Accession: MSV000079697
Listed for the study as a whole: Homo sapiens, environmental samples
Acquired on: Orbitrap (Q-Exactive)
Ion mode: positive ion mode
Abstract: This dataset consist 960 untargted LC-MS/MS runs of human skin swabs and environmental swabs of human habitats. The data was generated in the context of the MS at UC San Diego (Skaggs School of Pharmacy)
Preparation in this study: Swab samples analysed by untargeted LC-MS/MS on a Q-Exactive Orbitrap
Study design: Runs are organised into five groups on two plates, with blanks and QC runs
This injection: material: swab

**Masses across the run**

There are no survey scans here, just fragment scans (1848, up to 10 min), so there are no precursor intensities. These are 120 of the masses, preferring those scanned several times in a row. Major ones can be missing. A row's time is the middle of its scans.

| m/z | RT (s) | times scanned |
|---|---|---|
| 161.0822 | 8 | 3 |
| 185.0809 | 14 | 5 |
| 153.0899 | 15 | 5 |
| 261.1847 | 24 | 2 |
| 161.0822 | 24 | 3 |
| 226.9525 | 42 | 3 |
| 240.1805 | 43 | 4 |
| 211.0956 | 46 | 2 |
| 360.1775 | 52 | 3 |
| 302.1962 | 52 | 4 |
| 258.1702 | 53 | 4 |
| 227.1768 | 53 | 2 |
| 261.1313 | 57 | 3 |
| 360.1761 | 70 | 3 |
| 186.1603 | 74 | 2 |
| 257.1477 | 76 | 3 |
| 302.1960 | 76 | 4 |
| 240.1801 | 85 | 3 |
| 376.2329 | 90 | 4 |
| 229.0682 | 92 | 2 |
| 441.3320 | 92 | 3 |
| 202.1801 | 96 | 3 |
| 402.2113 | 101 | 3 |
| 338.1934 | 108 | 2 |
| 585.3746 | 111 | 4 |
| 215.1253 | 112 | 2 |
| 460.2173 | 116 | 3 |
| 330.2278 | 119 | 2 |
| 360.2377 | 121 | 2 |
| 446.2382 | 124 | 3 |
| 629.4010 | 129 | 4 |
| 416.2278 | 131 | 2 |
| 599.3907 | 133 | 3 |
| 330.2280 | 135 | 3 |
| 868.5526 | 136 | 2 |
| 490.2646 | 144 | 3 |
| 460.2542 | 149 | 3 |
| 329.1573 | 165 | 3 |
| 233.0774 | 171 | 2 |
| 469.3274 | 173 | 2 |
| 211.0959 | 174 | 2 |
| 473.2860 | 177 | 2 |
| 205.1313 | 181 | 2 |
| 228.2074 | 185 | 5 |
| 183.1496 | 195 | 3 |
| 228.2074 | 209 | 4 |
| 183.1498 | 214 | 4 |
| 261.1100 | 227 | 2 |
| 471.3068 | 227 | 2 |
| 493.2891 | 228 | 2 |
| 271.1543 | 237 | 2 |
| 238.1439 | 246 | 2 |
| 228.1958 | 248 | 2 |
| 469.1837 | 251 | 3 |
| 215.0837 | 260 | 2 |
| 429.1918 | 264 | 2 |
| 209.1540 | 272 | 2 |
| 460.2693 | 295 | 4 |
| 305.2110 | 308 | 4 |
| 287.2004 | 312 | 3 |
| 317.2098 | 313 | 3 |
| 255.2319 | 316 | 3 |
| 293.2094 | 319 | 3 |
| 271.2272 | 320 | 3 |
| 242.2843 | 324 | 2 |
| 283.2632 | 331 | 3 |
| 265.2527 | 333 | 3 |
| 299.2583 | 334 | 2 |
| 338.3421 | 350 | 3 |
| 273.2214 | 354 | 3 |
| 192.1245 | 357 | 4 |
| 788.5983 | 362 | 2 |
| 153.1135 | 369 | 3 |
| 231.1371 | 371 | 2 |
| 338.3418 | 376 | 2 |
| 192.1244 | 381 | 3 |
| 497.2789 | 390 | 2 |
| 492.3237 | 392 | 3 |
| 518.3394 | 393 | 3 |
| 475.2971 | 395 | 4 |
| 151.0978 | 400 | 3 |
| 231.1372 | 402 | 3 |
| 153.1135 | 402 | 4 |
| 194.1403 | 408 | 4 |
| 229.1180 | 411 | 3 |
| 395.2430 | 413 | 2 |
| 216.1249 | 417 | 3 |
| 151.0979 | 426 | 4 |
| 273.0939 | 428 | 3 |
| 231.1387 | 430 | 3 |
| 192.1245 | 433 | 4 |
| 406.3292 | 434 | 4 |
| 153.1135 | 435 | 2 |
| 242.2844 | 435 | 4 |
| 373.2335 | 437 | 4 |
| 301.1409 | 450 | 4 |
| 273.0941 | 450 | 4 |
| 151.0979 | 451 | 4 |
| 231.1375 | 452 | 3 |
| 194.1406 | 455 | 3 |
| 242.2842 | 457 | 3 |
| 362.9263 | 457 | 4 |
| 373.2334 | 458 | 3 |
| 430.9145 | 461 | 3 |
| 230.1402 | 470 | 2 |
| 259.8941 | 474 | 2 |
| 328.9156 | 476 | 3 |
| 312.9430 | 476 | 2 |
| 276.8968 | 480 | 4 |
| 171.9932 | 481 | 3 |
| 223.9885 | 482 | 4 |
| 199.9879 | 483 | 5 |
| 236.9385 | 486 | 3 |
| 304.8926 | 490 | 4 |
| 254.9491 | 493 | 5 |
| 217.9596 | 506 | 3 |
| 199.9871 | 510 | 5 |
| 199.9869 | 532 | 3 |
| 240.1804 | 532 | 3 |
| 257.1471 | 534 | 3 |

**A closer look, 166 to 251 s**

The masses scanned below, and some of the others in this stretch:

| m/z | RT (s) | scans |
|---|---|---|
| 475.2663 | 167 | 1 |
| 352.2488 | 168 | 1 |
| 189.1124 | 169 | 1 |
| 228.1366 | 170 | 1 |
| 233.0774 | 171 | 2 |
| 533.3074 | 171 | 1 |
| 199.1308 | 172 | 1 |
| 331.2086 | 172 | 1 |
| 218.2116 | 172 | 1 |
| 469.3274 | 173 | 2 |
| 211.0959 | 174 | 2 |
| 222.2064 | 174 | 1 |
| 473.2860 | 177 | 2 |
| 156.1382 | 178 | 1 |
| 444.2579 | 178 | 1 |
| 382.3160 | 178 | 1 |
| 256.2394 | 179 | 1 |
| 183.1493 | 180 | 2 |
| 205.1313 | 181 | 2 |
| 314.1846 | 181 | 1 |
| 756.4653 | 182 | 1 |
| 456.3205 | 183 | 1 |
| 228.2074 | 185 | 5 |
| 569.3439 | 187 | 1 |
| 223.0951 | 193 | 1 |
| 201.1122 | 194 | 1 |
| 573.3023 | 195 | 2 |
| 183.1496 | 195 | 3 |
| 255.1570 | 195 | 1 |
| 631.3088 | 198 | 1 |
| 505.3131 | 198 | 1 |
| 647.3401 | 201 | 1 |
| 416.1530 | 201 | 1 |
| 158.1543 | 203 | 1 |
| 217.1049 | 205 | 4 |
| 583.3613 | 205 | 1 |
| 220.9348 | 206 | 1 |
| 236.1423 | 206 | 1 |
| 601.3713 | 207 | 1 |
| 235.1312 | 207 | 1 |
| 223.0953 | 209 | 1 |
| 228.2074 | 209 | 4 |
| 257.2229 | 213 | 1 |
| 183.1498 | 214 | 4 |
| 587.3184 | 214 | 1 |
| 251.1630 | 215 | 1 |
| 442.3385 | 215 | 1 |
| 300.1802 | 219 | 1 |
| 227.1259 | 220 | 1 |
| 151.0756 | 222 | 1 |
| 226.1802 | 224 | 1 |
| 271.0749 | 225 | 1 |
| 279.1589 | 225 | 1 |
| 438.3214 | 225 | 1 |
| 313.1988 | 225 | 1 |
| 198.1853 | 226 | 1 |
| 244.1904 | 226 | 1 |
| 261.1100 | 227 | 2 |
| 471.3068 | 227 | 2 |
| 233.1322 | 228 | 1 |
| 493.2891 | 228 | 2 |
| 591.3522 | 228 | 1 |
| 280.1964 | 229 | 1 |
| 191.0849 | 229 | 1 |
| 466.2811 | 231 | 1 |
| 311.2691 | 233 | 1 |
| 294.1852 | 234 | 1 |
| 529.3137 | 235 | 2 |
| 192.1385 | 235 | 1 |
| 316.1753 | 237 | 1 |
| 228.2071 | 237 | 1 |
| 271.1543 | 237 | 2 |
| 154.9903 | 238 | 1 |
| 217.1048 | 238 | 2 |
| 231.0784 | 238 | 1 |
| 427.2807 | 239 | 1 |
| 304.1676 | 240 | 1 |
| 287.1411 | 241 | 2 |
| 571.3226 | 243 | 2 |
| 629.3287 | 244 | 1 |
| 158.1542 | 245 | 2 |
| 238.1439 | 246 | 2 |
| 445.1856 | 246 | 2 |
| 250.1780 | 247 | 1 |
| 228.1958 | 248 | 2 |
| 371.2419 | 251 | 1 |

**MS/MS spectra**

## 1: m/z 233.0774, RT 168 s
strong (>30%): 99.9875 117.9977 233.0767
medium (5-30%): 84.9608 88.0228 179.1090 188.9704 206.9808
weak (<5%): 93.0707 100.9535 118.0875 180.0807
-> Low-mass fragments fit 118.0875 C5H12NO2+, 93.0707 C7H9+. No confident formula. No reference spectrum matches.

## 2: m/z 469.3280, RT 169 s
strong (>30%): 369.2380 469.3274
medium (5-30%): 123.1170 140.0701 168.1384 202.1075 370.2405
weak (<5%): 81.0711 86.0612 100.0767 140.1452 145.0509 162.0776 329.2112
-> Low-mass fragments fit 123.1170 C9H15+. Formula candidates: C25H45N2O6+ 0.26. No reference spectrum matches.

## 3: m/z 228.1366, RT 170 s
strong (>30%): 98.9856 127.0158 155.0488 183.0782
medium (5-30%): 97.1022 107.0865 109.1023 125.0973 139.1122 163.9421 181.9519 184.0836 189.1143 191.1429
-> Best ion formula, uncertain: C8H23NO4P+. This spectrum alone may not be enough to confirm it.
Ranked candidates for C8H19O4P [M+NH4]+: butyl diethyl phosphate, CCCCOP(=O)(OCC)OCC 0.29; other 0.71
Peaks: 97.1022 = C7H13+; 107.0865 = C8H11+; 109.1023 = C8H13+; 125.0973 = C8H13O+; 127.0158 = C2H8O4P+; 183.0782 = C6H16O4P+

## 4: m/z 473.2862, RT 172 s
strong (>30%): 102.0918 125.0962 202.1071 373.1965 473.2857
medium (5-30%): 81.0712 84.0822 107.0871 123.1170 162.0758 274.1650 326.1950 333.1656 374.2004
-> Low-mass fragments fit 123.1170 C9H15+, 102.0918 C5H12NO+. Formula candidates: C23H41N2O8+ 0.29. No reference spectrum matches.

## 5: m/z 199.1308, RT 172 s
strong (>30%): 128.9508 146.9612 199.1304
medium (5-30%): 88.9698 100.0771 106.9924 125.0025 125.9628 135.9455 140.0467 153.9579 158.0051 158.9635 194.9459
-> No confident formula. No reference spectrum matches.

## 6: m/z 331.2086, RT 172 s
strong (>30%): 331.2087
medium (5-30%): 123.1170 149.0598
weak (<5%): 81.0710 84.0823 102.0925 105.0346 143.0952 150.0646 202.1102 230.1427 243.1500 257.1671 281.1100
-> Best ion formula, uncertain: C15H32NaO6+. Another ion of the same compound would help confirm this.

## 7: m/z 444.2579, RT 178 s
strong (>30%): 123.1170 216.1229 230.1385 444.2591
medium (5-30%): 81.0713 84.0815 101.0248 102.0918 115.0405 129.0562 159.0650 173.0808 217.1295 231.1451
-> Best ion formula, uncertain: C22H38NO8+.
Ranked candidates for C22H37NO8 [M+H]+: CCOC(=O)CCC(=O)OCCN1C(C)(C)CC(OC(=O)CCC(=O)OC)CC1(C)C (in silico) 0.12; other 0.88
Peaks: 84.0815 = C5H10N+; 102.0918 = C5H12NO+; 123.1170 = C9H15+; 159.0650 = C7H11O4+; 173.0808 = C8H13O4+; 216.1229 = C10H18NO4+; 230.1385 = C11H20NO4+; 444.2591 = precursor

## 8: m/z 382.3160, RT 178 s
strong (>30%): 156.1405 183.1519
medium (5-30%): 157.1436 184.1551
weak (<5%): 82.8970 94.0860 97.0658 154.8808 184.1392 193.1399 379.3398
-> Best ion formula, uncertain: C20H40N5O2+. Another ion of the same compound would help confirm this. Some main peaks are unassigned, so the spectrum may be mixed.

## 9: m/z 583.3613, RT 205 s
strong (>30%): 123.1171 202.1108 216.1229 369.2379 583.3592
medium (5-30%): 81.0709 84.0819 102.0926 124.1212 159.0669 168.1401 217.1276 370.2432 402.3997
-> Low-mass fragments fit 123.1171 C9H15+, 81.0709 C6H9+. No confident formula. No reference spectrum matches.

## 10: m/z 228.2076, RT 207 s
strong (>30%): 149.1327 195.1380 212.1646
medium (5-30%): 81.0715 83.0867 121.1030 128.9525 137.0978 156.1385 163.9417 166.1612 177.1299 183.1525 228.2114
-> Best ion formula, uncertain: C12H26N3O+. This spectrum alone may not be enough to confirm it.

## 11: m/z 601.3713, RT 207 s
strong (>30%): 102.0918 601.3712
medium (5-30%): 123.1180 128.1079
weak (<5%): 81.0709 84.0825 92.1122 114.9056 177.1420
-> Low-mass fragments fit 128.1079 C7H14NO+, 123.1180 C9H15+, 102.0918 C5H12NO+. No confident formula. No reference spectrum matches.

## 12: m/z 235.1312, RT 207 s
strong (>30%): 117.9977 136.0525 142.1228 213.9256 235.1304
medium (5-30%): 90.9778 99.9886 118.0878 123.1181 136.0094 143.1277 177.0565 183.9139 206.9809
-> Best ion formula, uncertain: C12H20NaO3+. Another ion of the same compound would help confirm this. Some main peaks are unassigned, so the spectrum may be mixed.

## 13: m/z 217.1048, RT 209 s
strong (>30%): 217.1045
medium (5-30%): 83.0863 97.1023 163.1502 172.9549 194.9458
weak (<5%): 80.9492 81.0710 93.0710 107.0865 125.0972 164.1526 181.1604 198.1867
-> Low-mass fragments fit 107.0865 C8H11+, 93.0710 C7H9+. No confident formula. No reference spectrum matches.

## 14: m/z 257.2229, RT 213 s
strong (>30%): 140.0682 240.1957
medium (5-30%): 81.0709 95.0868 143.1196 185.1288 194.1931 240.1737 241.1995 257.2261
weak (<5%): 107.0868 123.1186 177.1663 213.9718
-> Ion C14H29N2O2+, likely [M+H]+ of C14H28N2O2; structure open. Class: Fatty Acyls. This scan alone may not settle the call.
Ranked candidates: tetradecanediamide, NC(=O)CCCCCCCCCCCCC(N)=O as [M+H]+ 0.40; 13-cyanotridecanoic acid, N#CCCCCCCCCCCCCC(=O)O as [M+NH4]+ 0.06; other 0.54
Peaks: 81.0709 = C6H9+; 95.0868 = C7H11+; 185.1288 = C9H17N2O2+; 240.1957 = C14H26NO2+; 257.2261 = precursor

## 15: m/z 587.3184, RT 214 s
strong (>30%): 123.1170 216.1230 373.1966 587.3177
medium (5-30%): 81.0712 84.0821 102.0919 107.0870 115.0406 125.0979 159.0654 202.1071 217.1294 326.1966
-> Low-mass fragments fit 123.1170 C9H15+, 102.0919 C5H12NO+. No confident formula. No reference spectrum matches.

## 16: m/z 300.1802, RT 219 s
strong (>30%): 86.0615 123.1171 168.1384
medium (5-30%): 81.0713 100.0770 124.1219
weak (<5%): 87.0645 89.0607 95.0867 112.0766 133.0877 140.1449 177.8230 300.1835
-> Best ion formula, uncertain: C15H26NO5+. This scan alone may not settle the call.
Peaks: 89.0607 = C4H9O2+; 112.0766 = C6H10NO+; 123.1171 = C9H15+; 168.1384 = C10H18NO+; 300.1835 = precursor

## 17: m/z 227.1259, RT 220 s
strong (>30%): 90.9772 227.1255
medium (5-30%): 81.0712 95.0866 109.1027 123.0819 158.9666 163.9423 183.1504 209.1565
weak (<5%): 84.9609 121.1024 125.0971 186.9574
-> Best ion formula, uncertain: C10H20NaO4+. This scan alone may not settle the call. Some main peaks are unassigned, so the spectrum may be mixed.

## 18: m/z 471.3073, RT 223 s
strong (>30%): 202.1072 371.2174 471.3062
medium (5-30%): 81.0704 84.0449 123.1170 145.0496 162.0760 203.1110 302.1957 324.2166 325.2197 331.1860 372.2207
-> Best ion formula, uncertain: C24H43N2O7+.
Peaks: 81.0704 = C6H9+; 84.0449 = C4H6NO+; 123.1170 = C9H15+; 145.0496 = C6H9O4+; 162.0760 = C6H12NO4+; 202.1072 = C9H16NO4+; 324.2166 = C18H30NO4+; 331.1860 = C15H27N2O6+; 371.2174 = C18H31N2O6+; 471.3062 = precursor

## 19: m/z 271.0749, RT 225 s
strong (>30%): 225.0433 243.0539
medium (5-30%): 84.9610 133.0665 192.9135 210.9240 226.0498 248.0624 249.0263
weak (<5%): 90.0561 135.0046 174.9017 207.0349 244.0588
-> Likely siloxane background ion.

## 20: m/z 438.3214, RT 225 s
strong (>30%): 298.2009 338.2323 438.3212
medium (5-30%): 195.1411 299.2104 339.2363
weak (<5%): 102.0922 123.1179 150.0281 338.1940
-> Best ion formula, uncertain: C25H44NO5+. Another ion of the same compound would help confirm this.
Peaks: 298.2009 = C16H28NO4+; 338.2323 = C19H32NO4+; 438.3212 = precursor

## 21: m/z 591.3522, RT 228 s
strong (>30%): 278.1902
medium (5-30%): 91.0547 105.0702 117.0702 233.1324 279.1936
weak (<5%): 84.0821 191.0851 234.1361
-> Low-mass fragments fit 117.0702 C9H9+, 105.0702 C8H9+, 91.0547 C7H7+. No confident formula. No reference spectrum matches.

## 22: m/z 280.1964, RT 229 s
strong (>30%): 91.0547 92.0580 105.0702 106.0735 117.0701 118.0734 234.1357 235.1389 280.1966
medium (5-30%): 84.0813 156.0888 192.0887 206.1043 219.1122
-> No confident formula. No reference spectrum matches.

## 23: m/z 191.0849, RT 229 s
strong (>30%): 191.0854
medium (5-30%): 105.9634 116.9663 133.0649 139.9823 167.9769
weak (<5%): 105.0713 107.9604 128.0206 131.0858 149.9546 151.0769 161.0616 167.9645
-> Best ion formula, uncertain: C15H11+. Possibly formed in the source.

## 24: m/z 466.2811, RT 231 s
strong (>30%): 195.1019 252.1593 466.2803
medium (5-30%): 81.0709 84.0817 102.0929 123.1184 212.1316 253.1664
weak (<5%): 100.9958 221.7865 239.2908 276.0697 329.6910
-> Low-mass fragments fit 84.0817 C5H10N+, 81.0709 C6H9+. Formula candidates: C25H40NO7+ 0.41. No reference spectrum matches.

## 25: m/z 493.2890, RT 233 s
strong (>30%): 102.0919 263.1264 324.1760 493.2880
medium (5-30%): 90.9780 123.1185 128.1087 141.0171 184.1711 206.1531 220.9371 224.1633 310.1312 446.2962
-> Ion C24H42N2NaO7+, likely [M+Na]+ of C24H42N2O7; structure open. Another ion of the same compound would help confirm this.
Peaks: 102.0919 = C5H12NO+; 141.0171 = C4H6NaO4+; 184.1711 = C11H22NO+; 206.1531 = C11H21NNaO+; 224.1633 = C11H23NNaO2+; 263.1264 = C13H20NaO4+; 493.2880 = precursor

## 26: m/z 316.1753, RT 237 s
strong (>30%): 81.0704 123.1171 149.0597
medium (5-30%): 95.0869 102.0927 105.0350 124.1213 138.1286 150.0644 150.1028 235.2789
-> Best ion formula, uncertain: C15H26NO6+. Another ion of the same compound would help confirm this.
Peaks: 81.0704 = C6H9+; 123.1171 = C9H15+; 138.1286 = C9H16N+; 149.0597 = C9H9O2+

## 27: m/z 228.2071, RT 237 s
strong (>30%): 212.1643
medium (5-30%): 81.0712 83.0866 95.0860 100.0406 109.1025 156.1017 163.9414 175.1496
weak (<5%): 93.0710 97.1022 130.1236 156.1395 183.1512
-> Best ion formula, uncertain: C12H26N3O+. This spectrum alone may not be enough to confirm it.

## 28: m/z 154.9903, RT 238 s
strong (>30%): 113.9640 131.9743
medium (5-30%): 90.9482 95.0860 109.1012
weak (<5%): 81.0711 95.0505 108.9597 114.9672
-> Probably not a sample metabolite as such: iron adduct ion, FeC4H7N2O+.

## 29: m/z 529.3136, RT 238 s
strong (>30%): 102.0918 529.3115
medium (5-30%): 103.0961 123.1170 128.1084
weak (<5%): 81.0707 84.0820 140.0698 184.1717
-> Low-mass fragments fit 123.1170 C9H15+, 102.0918 C5H12NO+. No confident formula. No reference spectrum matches.

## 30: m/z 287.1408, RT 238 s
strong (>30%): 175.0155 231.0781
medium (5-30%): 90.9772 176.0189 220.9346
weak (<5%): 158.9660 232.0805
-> Best ion formula, uncertain: C14H24O4P+.
Ranked candidates for C14H23O4P [M+H]+: dibutyl phenyl phosphate, CCCCOP(=O)(OCCCC)Oc1ccccc1 0.38; other 0.62
Peaks: 175.0155 = C6H8O4P+; 231.0781 = C10H16O4P+

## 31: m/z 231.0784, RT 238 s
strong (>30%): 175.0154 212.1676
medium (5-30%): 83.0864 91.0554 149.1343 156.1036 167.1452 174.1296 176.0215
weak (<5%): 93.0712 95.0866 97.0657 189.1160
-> Precursor loses C4H8 to 175.0154. Low-mass fragments fit 83.0864 C6H11+. No confident formula. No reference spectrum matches.

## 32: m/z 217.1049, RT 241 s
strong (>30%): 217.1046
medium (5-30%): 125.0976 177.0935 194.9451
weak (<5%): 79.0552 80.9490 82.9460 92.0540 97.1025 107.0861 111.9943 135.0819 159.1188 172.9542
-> Low-mass fragments fit 107.0861 C8H11+, 79.0552 C6H7+. No confident formula. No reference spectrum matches.

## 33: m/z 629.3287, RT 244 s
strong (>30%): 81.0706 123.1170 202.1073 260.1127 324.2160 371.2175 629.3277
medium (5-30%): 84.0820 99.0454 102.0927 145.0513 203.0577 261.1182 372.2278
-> Low-mass fragments fit 145.0513 C7H5N4+, 123.1170 C9H15+, 81.0706 C6H9+. No confident formula. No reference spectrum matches.

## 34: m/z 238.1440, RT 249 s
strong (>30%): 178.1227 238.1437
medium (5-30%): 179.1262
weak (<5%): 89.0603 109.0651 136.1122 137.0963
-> Ion C13H20NO3+, likely [M+H]+ of C13H19NO3; structure open.
Peaks: 109.0651 = C7H9O+; 136.1122 = C9H14N+; 178.1227 = C11H16NO+; 238.1437 = precursor

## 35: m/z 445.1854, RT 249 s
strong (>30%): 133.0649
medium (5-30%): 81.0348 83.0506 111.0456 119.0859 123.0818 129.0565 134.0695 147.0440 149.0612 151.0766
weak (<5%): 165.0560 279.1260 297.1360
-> Ion formula C24H29O8+; adduct and structure open. This scan alone may not settle the call.
Peaks: 81.0348 = C5H5O+; 119.0859 = C9H11+; 123.0818 = C8H11O+; 133.0649 = C9H9O+; 147.0440 = C9H7O2+; 149.0612 = C9H9O2+; 151.0766 = C9H11O2+

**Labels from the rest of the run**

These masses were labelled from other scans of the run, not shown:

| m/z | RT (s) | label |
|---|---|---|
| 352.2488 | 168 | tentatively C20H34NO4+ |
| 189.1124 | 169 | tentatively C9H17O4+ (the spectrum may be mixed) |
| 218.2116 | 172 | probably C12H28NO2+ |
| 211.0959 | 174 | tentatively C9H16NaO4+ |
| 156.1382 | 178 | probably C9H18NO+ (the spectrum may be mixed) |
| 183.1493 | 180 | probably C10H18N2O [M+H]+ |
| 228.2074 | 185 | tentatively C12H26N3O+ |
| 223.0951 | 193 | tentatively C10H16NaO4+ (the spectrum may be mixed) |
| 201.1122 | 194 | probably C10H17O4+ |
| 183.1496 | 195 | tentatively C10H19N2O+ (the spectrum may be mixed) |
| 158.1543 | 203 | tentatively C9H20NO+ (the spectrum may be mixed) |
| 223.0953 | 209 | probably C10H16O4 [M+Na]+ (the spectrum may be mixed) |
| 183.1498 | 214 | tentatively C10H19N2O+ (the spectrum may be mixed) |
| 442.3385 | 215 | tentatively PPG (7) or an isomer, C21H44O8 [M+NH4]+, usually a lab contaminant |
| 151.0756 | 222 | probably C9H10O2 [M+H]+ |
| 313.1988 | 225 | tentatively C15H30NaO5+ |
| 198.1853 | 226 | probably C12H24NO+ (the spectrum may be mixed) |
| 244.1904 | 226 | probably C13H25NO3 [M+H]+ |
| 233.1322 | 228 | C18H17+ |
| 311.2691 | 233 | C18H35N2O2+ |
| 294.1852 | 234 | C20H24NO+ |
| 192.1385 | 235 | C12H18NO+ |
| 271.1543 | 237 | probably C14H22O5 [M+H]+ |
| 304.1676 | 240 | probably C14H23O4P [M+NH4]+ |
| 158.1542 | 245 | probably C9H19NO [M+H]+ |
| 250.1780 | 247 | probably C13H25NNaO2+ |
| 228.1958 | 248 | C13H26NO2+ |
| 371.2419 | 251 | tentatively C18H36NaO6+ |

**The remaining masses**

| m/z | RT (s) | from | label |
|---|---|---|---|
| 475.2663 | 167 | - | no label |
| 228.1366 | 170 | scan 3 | tentatively C8H23NO4P+ |
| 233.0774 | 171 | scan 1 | no label |
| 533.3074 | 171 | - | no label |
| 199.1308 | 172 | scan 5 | no label |
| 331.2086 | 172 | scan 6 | tentatively C15H32NaO6+ |
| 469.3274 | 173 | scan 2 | no label |
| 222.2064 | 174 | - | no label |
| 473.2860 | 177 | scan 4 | no label |
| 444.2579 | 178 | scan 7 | tentatively C22H38NO8+ |
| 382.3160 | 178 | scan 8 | tentatively C20H40N5O2+ (the spectrum may be mixed) |
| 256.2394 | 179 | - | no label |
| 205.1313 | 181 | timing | probably [M+Na]+ of the molecule that gives 183.1493 (C10H18N2O) |
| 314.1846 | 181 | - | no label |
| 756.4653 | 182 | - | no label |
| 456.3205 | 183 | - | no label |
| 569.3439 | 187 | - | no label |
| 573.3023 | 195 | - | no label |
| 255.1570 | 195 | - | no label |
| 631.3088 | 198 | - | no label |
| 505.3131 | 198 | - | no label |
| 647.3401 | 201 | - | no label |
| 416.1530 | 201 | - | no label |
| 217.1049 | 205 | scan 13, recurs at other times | no label (perhaps background, or a peak's tail) |
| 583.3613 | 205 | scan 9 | no label |
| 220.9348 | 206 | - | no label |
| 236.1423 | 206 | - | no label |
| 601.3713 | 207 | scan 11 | no label |
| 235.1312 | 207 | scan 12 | tentatively C12H20NaO3+ (the spectrum may be mixed) |
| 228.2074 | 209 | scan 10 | tentatively C12H26N3O+ |
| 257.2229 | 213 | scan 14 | probably C14H28N2O2 [M+H]+ |
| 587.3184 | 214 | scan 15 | no label |
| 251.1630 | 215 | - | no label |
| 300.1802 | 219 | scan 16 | tentatively C15H26NO5+ |
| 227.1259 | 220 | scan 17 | tentatively C10H20NaO4+ (the spectrum may be mixed) |
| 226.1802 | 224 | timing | probably [M+H-H2O]+ of the molecule that gives 244.1904 (C13H25NO3) |
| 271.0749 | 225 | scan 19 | probably a siloxane background ion |
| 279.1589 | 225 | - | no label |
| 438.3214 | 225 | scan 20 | tentatively C25H44NO5+ |
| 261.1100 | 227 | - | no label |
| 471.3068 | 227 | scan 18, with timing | probably [M+H]+ of the molecule that gives 493.2891 (C24H42N2O7) |
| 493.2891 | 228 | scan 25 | probably C24H42N2O7 [M+Na]+ |
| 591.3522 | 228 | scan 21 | no label |
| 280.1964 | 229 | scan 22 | no label |
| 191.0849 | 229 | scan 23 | tentatively C15H11+ |
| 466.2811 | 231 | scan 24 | no label |
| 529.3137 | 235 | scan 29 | no label |
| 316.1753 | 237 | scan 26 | tentatively C15H26NO6+ |
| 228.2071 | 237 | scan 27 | tentatively C12H26N3O+ |
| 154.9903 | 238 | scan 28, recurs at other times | probably an iron adduct ion (perhaps background, or a peak's tail) |
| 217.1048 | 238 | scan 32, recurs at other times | no label (perhaps background, or a peak's tail) |
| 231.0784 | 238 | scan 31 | no label |
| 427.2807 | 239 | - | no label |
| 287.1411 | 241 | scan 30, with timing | probably [M+H]+ of the molecule that gives 304.1676 (C14H23O4P) |
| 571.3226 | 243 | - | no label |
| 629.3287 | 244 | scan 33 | no label |
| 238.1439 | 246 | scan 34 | probably C13H19NO3 [M+H]+ |
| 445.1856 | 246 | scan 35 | probably C24H29O8+ |

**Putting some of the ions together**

- At 180 s, 2 masses probably come from one molecule, C10H18N2O: 183.1493 [M+H]+ and 205.1313 [M+Na]+.
- At 226 s, 2 masses probably come from one molecule, C13H25NO3: 244.1904 [M+H]+ and 226.1802 [M+H-H2O]+.
- At 228 s, 2 masses probably come from one molecule, C24H42N2O7: 493.2891 [M+Na]+ and 471.3068 [M+H]+.
- At 240 s, 2 masses probably come from one molecule, C14H23O4P: 304.1676 [M+NH4]+ and 287.1411 [M+H]+.